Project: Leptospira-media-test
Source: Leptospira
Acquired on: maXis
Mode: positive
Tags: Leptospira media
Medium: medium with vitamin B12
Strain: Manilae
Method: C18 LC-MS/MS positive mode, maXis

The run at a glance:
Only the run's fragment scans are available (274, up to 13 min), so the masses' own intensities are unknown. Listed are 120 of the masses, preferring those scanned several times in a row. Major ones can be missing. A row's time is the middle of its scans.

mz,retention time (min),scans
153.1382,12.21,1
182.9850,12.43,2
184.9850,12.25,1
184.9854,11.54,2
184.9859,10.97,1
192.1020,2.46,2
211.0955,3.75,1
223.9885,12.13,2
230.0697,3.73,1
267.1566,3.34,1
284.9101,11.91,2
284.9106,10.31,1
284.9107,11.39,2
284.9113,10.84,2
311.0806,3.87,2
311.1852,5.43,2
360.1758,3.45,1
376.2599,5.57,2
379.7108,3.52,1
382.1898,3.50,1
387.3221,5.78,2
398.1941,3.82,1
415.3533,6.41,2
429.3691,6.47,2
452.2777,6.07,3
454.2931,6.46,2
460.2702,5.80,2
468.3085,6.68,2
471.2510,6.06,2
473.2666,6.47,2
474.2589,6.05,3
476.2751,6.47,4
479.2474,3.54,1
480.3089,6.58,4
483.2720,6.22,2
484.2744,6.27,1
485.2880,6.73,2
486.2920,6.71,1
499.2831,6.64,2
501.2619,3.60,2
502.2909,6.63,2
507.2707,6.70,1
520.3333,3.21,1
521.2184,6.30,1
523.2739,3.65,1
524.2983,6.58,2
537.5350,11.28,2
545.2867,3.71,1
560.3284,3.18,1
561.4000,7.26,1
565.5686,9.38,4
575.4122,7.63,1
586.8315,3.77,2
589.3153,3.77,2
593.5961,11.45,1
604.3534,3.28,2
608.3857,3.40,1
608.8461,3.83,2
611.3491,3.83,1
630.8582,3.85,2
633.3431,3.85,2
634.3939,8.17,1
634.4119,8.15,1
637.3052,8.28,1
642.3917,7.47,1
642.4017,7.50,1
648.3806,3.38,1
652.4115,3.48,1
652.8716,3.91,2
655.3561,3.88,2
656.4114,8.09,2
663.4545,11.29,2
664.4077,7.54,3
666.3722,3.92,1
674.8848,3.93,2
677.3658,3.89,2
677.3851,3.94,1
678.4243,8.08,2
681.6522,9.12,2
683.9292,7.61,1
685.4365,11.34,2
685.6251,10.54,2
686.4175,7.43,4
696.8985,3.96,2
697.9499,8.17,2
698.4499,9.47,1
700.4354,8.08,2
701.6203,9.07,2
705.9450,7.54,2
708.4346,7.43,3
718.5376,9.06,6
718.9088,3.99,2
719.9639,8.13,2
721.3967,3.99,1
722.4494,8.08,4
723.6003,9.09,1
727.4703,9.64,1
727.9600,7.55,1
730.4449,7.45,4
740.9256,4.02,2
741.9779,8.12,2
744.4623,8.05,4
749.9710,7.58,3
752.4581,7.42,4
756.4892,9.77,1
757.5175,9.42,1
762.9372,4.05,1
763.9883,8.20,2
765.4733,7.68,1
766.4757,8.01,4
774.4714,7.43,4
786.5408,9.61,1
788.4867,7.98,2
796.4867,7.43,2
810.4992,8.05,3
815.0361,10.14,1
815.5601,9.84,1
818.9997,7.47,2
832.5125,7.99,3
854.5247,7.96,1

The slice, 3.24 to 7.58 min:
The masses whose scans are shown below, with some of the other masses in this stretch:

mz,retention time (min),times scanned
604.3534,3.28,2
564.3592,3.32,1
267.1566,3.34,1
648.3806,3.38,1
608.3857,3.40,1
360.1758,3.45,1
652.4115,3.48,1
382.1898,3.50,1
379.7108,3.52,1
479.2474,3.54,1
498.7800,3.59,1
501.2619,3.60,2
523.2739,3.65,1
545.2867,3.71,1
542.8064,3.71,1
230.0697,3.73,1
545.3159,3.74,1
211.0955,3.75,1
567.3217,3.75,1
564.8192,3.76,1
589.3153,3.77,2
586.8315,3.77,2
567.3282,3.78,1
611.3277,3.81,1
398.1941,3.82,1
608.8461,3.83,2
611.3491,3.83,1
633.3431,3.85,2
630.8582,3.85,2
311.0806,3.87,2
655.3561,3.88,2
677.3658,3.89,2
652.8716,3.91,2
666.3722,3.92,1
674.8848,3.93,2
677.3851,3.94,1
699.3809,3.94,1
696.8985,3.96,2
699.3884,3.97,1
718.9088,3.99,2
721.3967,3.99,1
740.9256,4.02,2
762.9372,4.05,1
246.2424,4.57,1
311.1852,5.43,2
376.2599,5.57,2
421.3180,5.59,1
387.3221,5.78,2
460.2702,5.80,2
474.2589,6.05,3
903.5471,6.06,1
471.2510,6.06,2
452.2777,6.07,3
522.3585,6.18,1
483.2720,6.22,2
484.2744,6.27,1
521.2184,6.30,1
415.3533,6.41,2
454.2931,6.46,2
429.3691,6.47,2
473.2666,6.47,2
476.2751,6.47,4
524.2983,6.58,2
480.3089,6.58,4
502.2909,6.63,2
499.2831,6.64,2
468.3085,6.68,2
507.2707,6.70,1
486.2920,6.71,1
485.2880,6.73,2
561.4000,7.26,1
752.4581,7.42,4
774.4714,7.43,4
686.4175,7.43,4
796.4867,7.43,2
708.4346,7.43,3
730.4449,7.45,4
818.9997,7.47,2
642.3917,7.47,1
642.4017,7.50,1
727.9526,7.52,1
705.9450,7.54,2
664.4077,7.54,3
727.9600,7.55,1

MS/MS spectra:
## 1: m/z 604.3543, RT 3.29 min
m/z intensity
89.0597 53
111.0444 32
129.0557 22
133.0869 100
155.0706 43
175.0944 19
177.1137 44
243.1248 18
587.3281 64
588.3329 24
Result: Composition C26H54NO14+; not identified further. Estimated probability 0.98.
Peak formulas, by exact mass: 587.3281 C26H51O14+ (loss of NH3); 243.1248 C15H17NO2+•; 155.0706 C8H11O3+; 111.0444 C6H7O2+; 89.0597 C4H9O2+

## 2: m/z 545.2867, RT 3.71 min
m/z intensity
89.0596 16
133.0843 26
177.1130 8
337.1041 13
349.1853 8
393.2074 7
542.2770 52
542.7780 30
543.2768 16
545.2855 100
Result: Small ions: 89.0596 C4H9O2+. Commonly read as 89.0596 (polyethylene glycol unit), though other structures fit.

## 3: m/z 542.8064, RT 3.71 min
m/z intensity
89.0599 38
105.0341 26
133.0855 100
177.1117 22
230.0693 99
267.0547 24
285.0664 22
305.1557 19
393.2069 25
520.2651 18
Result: Small ions: 89.0599 C4H9O2+. Commonly read as 89.0599 (polyethylene glycol unit), though other structures fit.

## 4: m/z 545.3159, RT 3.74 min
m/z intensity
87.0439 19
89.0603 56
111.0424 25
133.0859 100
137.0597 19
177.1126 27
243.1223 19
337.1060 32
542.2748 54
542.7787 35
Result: Small ions: 89.0603 C4H9O2+, 87.0439 C4H7O2+. Commonly read as 89.0603 (polyethylene glycol unit), though other structures fit.

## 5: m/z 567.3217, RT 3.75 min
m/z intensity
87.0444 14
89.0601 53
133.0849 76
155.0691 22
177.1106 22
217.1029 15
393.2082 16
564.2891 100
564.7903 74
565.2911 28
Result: Small ions: 89.0601 C4H9O2+, 87.0444 C4H7O2+. Commonly read as 89.0601 (polyethylene glycol unit), though other structures fit.

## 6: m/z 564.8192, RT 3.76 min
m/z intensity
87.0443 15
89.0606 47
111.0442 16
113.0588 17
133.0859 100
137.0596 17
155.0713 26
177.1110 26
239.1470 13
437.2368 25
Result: Small ions: 111.0442 C6H7O2+, 89.0606 C4H9O2+, 87.0443 C4H7O2+. Commonly read as 89.0606 (polyethylene glycol unit), though other structures fit.

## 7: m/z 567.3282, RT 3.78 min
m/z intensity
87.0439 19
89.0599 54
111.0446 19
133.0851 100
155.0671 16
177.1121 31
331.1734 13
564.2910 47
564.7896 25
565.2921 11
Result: Small ions: 111.0446 C6H7O2+, 89.0599 C4H9O2+, 87.0439 C4H7O2+. Commonly read as 89.0599 (polyethylene glycol unit), though other structures fit.

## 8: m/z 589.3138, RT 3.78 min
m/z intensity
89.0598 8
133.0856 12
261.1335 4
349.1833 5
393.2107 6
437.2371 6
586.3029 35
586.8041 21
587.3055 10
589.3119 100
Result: Small ions: 89.0598 C4H9O2+. Commonly read as 89.0598 (polyethylene glycol unit), though other structures fit.

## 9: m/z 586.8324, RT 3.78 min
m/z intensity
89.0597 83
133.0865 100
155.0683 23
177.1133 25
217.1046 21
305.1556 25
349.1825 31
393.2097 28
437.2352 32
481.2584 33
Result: Small ions: 133.0865 C6H13O3+, 89.0597 C4H9O2+. Commonly read as 133.0865 (polyethylene glycol unit), 89.0597 (polyethylene glycol unit), though other structures fit.

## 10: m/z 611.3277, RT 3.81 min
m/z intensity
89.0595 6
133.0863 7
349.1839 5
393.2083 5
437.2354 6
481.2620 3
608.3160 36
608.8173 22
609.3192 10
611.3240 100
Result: Small ions: 133.0863 C6H13O3+, 89.0595 C4H9O2+. Commonly read as 133.0863 (polyethylene glycol unit), 89.0595 (polyethylene glycol unit), though other structures fit.

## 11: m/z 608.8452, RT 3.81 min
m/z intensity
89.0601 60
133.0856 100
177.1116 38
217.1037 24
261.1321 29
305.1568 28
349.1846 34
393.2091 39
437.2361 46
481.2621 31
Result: Small ions: 89.0601 C4H9O2+. Commonly read as 89.0601 (polyethylene glycol unit), though other structures fit.

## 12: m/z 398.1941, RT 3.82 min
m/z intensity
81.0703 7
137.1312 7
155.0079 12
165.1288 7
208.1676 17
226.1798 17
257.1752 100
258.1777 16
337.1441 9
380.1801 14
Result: Best ion formula, uncertain: C16H33NO8P+. Estimated probability 0.54.
Peak formulas, by exact mass: 257.1752 C14H25O4+; 226.1798 C13H24NO2+; 81.0703 C6H9+

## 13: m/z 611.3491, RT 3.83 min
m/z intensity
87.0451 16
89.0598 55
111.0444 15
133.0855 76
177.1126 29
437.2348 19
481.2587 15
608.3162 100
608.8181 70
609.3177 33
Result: Small ions: 111.0444 C6H7O2+, 89.0598 C4H9O2+. Commonly read as 89.0598 (polyethylene glycol unit), though other structures fit.

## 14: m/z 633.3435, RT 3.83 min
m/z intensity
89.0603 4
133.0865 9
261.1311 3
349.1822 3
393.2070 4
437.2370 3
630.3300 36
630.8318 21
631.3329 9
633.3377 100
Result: Small ions: 133.0865 C6H13O3+, 89.0603 C4H9O2+. Commonly read as 133.0865 (polyethylene glycol unit), though other structures fit.

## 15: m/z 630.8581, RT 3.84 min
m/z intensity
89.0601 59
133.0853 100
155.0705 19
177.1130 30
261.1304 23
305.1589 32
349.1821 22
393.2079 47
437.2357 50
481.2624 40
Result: Small ions: 155.0705 C8H11O3+, 89.0601 C4H9O2+. Commonly read as 89.0601 (polyethylene glycol unit), though other structures fit.

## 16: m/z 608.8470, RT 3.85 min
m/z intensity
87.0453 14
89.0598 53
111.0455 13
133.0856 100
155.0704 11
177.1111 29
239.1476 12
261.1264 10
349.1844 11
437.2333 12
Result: Small ions: 155.0704 C8H11O3+, 89.0598 C4H9O2+. Commonly read as 89.0598 (polyethylene glycol unit), though other structures fit.

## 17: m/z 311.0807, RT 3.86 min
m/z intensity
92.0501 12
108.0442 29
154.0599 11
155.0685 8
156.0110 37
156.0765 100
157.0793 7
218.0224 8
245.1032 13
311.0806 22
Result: Likely Sulfadimethoxine, COc1cc(NS(=O)(=O)c2ccc(N)cc2)nc(OC)n1 (C12H14N4O4S, [M+H]+). Estimated probability 0.79. Likely class: Benzene and substituted derivatives.
Peak formulas, by exact mass: 311.0806 precursor; 245.1032 C12H13N4O2+ (loss of H2O2S); 218.0224 C6H8N3O4S+ (loss of C6H7N); 156.0765 C6H10N3O2+; 156.0110 C6H6NO2S+; 108.0442 C6H6NO+; 92.0501 C6H6N+
Possible structures for C12H14N4O4S [M+H]+ (probability): Sulfadimethoxine, COc1cc(NS(=O)(=O)c2ccc(N)cc2)nc(OC)n1 (79%); sulphamoprine, COc1cc(OC)nc(NS(=O)(=O)c2ccc(N)cc2)n1 (9%); Sulfadoxine, COc1ncnc(NS(=O)(=O)c2ccc(N)cc2)c1OC (5%); not listed (7%)

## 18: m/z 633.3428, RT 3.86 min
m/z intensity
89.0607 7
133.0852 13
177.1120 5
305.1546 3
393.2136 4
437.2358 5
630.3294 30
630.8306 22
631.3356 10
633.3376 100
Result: Small ions: 89.0607 C4H9O2+. Commonly read as 89.0607 (polyethylene glycol unit), though other structures fit.

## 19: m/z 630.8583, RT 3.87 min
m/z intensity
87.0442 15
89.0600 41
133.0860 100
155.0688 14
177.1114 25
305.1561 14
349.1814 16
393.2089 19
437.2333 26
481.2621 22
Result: Small ions: 133.0860 C6H13O3+, 89.0600 C4H9O2+, 87.0442 C4H7O2+. Commonly read as 133.0860 (polyethylene glycol unit), 89.0600 (polyethylene glycol unit), though other structures fit.

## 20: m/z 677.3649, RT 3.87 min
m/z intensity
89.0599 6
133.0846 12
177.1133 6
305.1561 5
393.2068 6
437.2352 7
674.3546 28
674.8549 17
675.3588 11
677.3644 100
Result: Small ions: 89.0599 C4H9O2+. Commonly read as 89.0599 (polyethylene glycol unit), though other structures fit.

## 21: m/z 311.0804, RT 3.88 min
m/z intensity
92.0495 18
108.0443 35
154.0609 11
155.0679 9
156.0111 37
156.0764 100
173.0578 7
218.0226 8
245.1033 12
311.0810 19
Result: Likely Sulfadimethoxine, COc1cc(NS(=O)(=O)c2ccc(N)cc2)nc(OC)n1 (C12H14N4O4S, [M+H]+). Estimated probability 0.79. Likely class: Benzene and substituted derivatives.
Peak formulas, by exact mass: 311.0810 precursor; 245.1033 C12H13N4O2+ (loss of H2O2S); 218.0226 C6H8N3O4S+ (loss of C6H7N); 156.0764 C6H10N3O2+; 156.0111 C6H6NO2S+; 154.0609 C6H8N3O2+; 108.0443 C6H6NO+; 92.0495 C6H6N+
Possible structures for C12H14N4O4S [M+H]+ (probability): Sulfadimethoxine, COc1cc(NS(=O)(=O)c2ccc(N)cc2)nc(OC)n1 (79%); sulphamoprine, COc1cc(OC)nc(NS(=O)(=O)c2ccc(N)cc2)n1 (9%); Sulfadoxine, COc1ncnc(NS(=O)(=O)c2ccc(N)cc2)c1OC (5%); not listed (7%)

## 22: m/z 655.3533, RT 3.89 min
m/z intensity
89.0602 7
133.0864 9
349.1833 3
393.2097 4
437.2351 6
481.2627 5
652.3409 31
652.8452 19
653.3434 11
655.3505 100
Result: Small ions: 133.0864 C6H13O3+, 89.0602 C4H9O2+. Commonly read as 133.0864 (polyethylene glycol unit), 89.0602 (polyethylene glycol unit), though other structures fit.

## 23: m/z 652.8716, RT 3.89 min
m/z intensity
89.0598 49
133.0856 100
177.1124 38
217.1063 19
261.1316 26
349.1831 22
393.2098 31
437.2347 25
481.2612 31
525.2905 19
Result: Small ions: 89.0598 C4H9O2+. Commonly read as 89.0598 (polyethylene glycol unit), though other structures fit.

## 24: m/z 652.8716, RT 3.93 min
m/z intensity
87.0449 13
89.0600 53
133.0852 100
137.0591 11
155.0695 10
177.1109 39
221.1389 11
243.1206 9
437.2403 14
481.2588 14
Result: Small ions: 89.0600 C4H9O2+, 87.0449 C4H7O2+. Commonly read as 89.0600 (polyethylene glycol unit), though other structures fit.

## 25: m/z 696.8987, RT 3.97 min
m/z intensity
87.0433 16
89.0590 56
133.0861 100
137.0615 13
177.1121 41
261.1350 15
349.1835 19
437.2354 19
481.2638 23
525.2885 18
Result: Small ions: 133.0861 C6H13O3+, 89.0590 C4H9O2+, 87.0433 C4H7O2+. Commonly read as 133.0861 (polyethylene glycol unit), 89.0590 (polyethylene glycol unit), though other structures fit.

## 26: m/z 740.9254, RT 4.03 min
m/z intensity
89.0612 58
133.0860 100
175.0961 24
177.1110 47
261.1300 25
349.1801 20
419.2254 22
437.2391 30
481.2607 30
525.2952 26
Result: Small ions: 133.0860 C6H13O3+. Commonly read as 133.0860 (polyethylene glycol unit), though other structures fit.

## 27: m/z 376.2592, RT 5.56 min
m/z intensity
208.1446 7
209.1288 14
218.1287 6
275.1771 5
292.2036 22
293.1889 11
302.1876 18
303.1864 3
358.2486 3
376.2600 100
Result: Tentatively CC(C)(C)C(=O)Nc1cc(NC(=O)C(C)(C)C)cc(NC(=O)C(C)(C)C)c1 (C21H33N3O3, [M+H]+). Estimated probability 0.69. Likely class: Benzene and substituted derivatives.
Peak formulas, by exact mass: 376.2600 precursor; 358.2486 C21H32N3O2+ (loss of H2O); 218.1287 C12H16N3O+; 209.1288 C11H17N2O2+; 208.1446 C11H18N3O+
Possible structures for C21H33N3O3 [M+H]+ (probability): CC(C)(C)C(=O)Nc1cc(NC(=O)C(C)(C)C)cc(NC(=O)C(C)(C)C)c1 (69%); not listed (31%)

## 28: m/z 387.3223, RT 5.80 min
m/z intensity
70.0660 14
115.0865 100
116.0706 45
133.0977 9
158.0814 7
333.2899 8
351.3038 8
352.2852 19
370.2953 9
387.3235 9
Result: Tentatively 3-hydroxyhexadecanoyl ornithine, CCCCCCCCCCCCCC(O)CC(=O)NC(CCCN)C(=O)O or a related isomer (C21H42N2O4, [M+H]+). Estimated probability 0.59. Likely class: Carboxylic acids and derivatives.
Peak formulas, by exact mass: 387.3235 precursor; 370.2953 C21H40NO4+ (loss of NH3); 352.2852 C21H38NO3+ (loss of H2O + NH3); 333.2899 C21H37N2O+ (loss of 3 H2O); 158.0814 C7H12NO3+; 133.0977 C5H13N2O2+; 116.0706 C5H10NO2+; 115.0865 C5H11N2O+; 70.0660 C4H8N+

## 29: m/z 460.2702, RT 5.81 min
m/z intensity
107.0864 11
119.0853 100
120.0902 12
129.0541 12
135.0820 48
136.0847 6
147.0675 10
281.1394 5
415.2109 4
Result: Small ions: 119.0853 C9H11+, 107.0864 C8H11+.

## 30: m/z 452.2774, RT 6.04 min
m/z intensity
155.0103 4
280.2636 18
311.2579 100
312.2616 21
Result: lysophosphatidylethanolamine; LPE 16:1; C21H42NO7P; [M+H]+. Double-bond position and branching are not determined.
Peak formulas, by exact mass: 311.2579 C19H35O3+; 280.2636 C18H34NO+; 155.0103 C3H8O5P+

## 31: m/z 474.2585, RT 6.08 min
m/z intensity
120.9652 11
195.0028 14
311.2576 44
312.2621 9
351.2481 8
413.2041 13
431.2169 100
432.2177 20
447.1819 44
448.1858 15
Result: Elutes with scan 30, and the two masses fit one molecule, C21H42NO7P, as [M+H]+ there and [M+Na]+ here. A weak lead: LPE 16:1, C21H42NO7P, [M+Na]+. Estimated probability 0.53.
Peak formulas, by exact mass: 431.2169 C19H37NaO7P+ (loss of C2H5N); 413.2041 C19H35NaO6P+ (loss of C2H7NO); 311.2576 C19H35O3+; 195.0028 C3H9NaO6P+

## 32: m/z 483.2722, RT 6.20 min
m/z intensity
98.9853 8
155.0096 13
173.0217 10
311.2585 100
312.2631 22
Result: A weak lead: LPG 16:1, C22H43O9P, [M+H]+. Estimated probability 0.52.
Peak formulas, by exact mass: 311.2585 C19H35O3+; 173.0217 C3H10O6P+; 155.0096 C3H8O5P+

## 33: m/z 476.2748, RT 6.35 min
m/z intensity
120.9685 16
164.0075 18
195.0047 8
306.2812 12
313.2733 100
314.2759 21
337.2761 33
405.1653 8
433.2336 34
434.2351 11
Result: Likely the lipid LPE 16:0 (C21H44NO7P, [M+Na]+). Estimated probability 0.86.
Peak formulas, by exact mass: 433.2336 C19H39NaO7P+ (loss of C2H5N); 313.2733 C19H37O3+; 164.0075 C2H8NNaO4P+; 120.9685 C2H2O4P+

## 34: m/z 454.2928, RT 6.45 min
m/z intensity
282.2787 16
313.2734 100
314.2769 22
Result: Comes out with scan 33, and the two masses fit one molecule, C21H44NO7P, as [M+Na]+ there and [M+H]+ here. Lipid: LPE 16:0 (C21H44NO7P, [M+H]+).
Peak formulas, by exact mass: 313.2734 C19H37O3+; 282.2787 C18H36NO+

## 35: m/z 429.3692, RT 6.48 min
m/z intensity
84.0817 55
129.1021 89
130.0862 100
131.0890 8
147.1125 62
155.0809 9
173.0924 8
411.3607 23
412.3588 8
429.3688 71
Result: Tentatively 6-amino-2-(12-hydroxyoctadecanoylamino)hexanoic acid, CCCCCCC(O)CCCCCCCCCCC(=O)NC(CCCCN)C(=O)O or a related isomer (C24H48N2O4, [M+H]+). Estimated probability 0.52. Likely class: Carboxylic acids and derivatives.
Peak formulas, by exact mass: 429.3688 precursor; 173.0924 C7H13N2O3+; 155.0809 C7H11N2O2+; 147.1125 C6H15N2O2+; 130.0862 C6H12NO2+; 129.1021 C6H13N2O+; 84.0817 C5H10N+
Possible structures for C24H48N2O4 [M+H]+ (probability): 6-amino-2-(12-hydroxyoctadecanoylamino)hexanoic acid, CCCCCCC(O)CCCCCCCCCCC(=O)NC(CCCCN)C(=O)O (25%); CCCCCCC(O)CCCCCCCCCCC(=O)NCCCCC(N)C(=O)O (in silico) (3%); not listed (72%)

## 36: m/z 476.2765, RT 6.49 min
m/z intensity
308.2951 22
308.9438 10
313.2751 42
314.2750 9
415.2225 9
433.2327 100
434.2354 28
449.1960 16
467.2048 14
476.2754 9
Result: A weak lead: LPE 16:0, C21H44NO7P, [M+Na]+. Estimated probability 0.58.
Peak formulas, by exact mass: 476.2754 precursor; 433.2327 C19H39NaO7P+ (loss of C2H5N); 415.2225 C19H37NaO6P+ (loss of C2H7NO); 313.2751 C19H37O3+; 308.2951 C20H38NO+

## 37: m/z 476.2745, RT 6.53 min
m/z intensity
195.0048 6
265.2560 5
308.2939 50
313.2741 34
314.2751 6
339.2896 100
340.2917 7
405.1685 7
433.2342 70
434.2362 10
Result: Best ion formula, uncertain: C21H44NNaO7P+. Estimated probability 0.70. Likely class: Glycerophospholipids.
Peak formulas, by exact mass: 433.2342 C19H39NaO7P+ (loss of C2H5N); 313.2741 C19H37O3+

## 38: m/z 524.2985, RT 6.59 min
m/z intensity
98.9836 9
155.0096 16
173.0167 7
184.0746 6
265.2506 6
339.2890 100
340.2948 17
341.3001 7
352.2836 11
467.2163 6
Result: A weak lead: LPS 18:1, C24H46NO9P, [M+H]+. Estimated probability 0.66.
Peak formulas, by exact mass: 352.2836 C21H38NO3+; 339.2890 C21H39O3+; 155.0096 C3H8O5P+; 98.9836 H4O4P+

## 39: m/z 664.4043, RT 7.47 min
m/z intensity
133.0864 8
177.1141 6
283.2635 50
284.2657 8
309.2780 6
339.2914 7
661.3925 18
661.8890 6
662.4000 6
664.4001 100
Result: Small ions: 133.0864 C6H13O3+. Commonly read as 133.0864 (polyethylene glycol unit), though other structures fit.

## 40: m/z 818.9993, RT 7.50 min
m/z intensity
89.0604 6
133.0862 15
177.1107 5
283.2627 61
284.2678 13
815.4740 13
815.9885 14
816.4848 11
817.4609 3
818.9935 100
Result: Small ions: 133.0862 C6H13O3+, 89.0604 C4H9O2+. Commonly read as 133.0862 (polyethylene glycol unit), though other structures fit.

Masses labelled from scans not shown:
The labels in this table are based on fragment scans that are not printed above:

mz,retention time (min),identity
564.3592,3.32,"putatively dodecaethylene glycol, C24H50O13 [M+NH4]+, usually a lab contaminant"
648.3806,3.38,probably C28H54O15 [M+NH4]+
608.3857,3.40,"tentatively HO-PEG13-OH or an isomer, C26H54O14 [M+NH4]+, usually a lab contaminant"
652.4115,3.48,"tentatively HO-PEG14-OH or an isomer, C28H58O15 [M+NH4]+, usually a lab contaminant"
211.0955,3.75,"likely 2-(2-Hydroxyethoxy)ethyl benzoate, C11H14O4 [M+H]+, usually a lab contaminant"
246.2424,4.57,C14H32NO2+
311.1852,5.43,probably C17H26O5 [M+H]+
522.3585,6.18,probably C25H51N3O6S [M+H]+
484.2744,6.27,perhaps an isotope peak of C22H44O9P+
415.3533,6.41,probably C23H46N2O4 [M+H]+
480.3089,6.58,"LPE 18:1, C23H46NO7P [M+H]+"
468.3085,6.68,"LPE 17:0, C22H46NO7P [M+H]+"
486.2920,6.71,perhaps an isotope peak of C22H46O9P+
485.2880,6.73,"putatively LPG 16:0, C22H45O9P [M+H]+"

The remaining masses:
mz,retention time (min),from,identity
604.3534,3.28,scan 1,C26H54NO14+
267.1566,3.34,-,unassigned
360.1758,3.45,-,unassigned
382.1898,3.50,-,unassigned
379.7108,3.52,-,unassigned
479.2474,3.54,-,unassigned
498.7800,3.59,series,"likely a PEG-type polymer or detergent, one of a series with steps of C2H4O"
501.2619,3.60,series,"likely a PEG-type polymer or detergent, one of a series with steps of C2H4O"
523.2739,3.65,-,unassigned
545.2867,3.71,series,"likely a PEG-type polymer or detergent, one of a series with steps of C2H4O"
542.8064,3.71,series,"likely a PEG-type polymer or detergent, one of a series with steps of C2H4O"
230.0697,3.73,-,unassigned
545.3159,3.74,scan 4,unassigned
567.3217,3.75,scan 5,unassigned
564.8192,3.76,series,"likely a PEG-type polymer or detergent, one of a series with steps of C2H4O"
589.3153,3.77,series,"likely a PEG-type polymer or detergent, one of a series with steps of C2H4O"
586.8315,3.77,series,"likely a PEG-type polymer or detergent, one of a series with steps of C2H4O"
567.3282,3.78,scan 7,unassigned
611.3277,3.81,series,"likely a PEG-type polymer or detergent, one of a series with steps of C2H4O"
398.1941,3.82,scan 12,tentatively C16H33NO8P+
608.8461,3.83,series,"likely a PEG-type polymer or detergent, one of a series with steps of C2H4O"
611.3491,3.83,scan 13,unassigned
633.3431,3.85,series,"likely a PEG-type polymer or detergent, one of a series with steps of C2H4O"
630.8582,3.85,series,"likely a PEG-type polymer or detergent, one of a series with steps of C2H4O"
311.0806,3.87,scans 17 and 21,"likely Sulfadimethoxine, C12H14N4O4S [M+H]+, often an added standard"
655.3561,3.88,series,"likely a PEG-type polymer or detergent, one of a series with steps of C2H4O"
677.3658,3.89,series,"likely a PEG-type polymer or detergent, one of a series with steps of C2H4O"
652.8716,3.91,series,"likely a PEG-type polymer or detergent, one of a series with steps of C2H4O"
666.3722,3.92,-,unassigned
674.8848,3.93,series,"likely a PEG-type polymer or detergent, one of a series with steps of C2H4O"
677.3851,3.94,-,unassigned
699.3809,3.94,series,"likely a PEG-type polymer or detergent, one of a series with steps of C2H4O"
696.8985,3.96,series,"likely a PEG-type polymer or detergent, one of a series with steps of C2H4O"
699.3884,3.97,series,"likely a PEG-type polymer or detergent, one of a series with steps of C2H4O"
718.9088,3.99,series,"likely a PEG-type polymer or detergent, one of a series with steps of C2H4O"
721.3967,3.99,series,"likely a PEG-type polymer or detergent, one of a series with steps of C2H4O"
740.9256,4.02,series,"likely a PEG-type polymer or detergent, one of a series with steps of C2H4O"
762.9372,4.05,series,"likely a PEG-type polymer or detergent, one of a series with steps of C2H4O"
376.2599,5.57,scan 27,"tentatively CC(C)(C)C(=O)Nc1cc(NC(=O)C(C)(C)C)cc(NC(=O)C(C)(C)C)c1, C21H33N3O3 [M+H]+, usually a lab contaminant"
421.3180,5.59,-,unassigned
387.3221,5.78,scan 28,"tentatively 3-hydroxyhexadecanoyl ornithine or an isomer, C21H42N2O4 [M+H]+"
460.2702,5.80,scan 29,unassigned
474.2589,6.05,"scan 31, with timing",probably [M+Na]+ of the molecule that gives 452.2777 (LPE 16:1)
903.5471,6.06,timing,probably [2M+H]+ of the molecule that gives 452.2777 (LPE 16:1)
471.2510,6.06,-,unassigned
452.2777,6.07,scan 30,"LPE 16:1, C21H42NO7P [M+H]+"
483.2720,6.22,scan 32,"tentatively LPG 16:1, C22H43O9P [M+H]+"
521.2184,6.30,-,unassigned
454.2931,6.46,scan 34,"LPE 16:0, C21H44NO7P [M+H]+"
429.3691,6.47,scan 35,"tentatively 6-amino-2-(12-hydroxyoctadecanoylamino)hexanoic acid or an isomer, C24H48N2O4 [M+H]+"
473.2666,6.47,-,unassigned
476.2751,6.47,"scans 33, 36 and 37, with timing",probably [M+Na]+ of the molecule that gives 454.2931 (LPE 16:0)
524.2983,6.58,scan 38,"tentatively LPS 18:1, C24H46NO9P [M+H]+"
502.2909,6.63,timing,probably [M+Na]+ of the molecule that gives 480.3089 (LPE 18:1)
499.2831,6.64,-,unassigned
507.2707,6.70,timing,probably [M+Na]+ of the molecule that gives 485.2880 (putatively LPG 16:0)
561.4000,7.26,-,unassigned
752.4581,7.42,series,"likely a PEG-type polymer or detergent, one of a series with steps of C2H4O"
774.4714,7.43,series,"likely a PEG-type polymer or detergent, one of a series with steps of C2H4O"
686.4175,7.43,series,"likely a PEG-type polymer or detergent, one of a series with steps of C2H4O"
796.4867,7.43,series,"likely a PEG-type polymer or detergent, one of a series with steps of C2H4O"
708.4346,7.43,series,"likely a PEG-type polymer or detergent, one of a series with steps of C2H4O"
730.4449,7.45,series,"likely a PEG-type polymer or detergent, one of a series with steps of C2H4O"
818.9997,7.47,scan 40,unassigned
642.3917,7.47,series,"likely a PEG-type polymer or detergent, one of a series with steps of C2H4O"
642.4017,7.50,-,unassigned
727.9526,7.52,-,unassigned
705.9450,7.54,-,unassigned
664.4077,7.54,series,"likely a PEG-type polymer or detergent, one of a series with steps of C2H4O"
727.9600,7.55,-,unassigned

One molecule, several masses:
- At 6.07 min, 3 masses probably come from one molecule, LPE 16:1 (C21H42NO7P): 452.2777 [M+H]+, 474.2589 [M+Na]+ and 903.5471 [2M+H]+.
- At 6.46 min, 2 masses probably come from one molecule, LPE 16:0 (C21H44NO7P): 454.2931 [M+H]+ and 476.2751 [M+Na]+.
- At 6.58 min, 2 masses probably come from one molecule, LPE 18:1 (C23H46NO7P): 480.3089 [M+H]+ and 502.2909 [M+Na]+.
- At 6.73 min, 2 masses probably come from one molecule, putatively LPG 16:0 (C22H45O9P): 485.2880 [M+H]+ and 507.2707 [M+Na]+.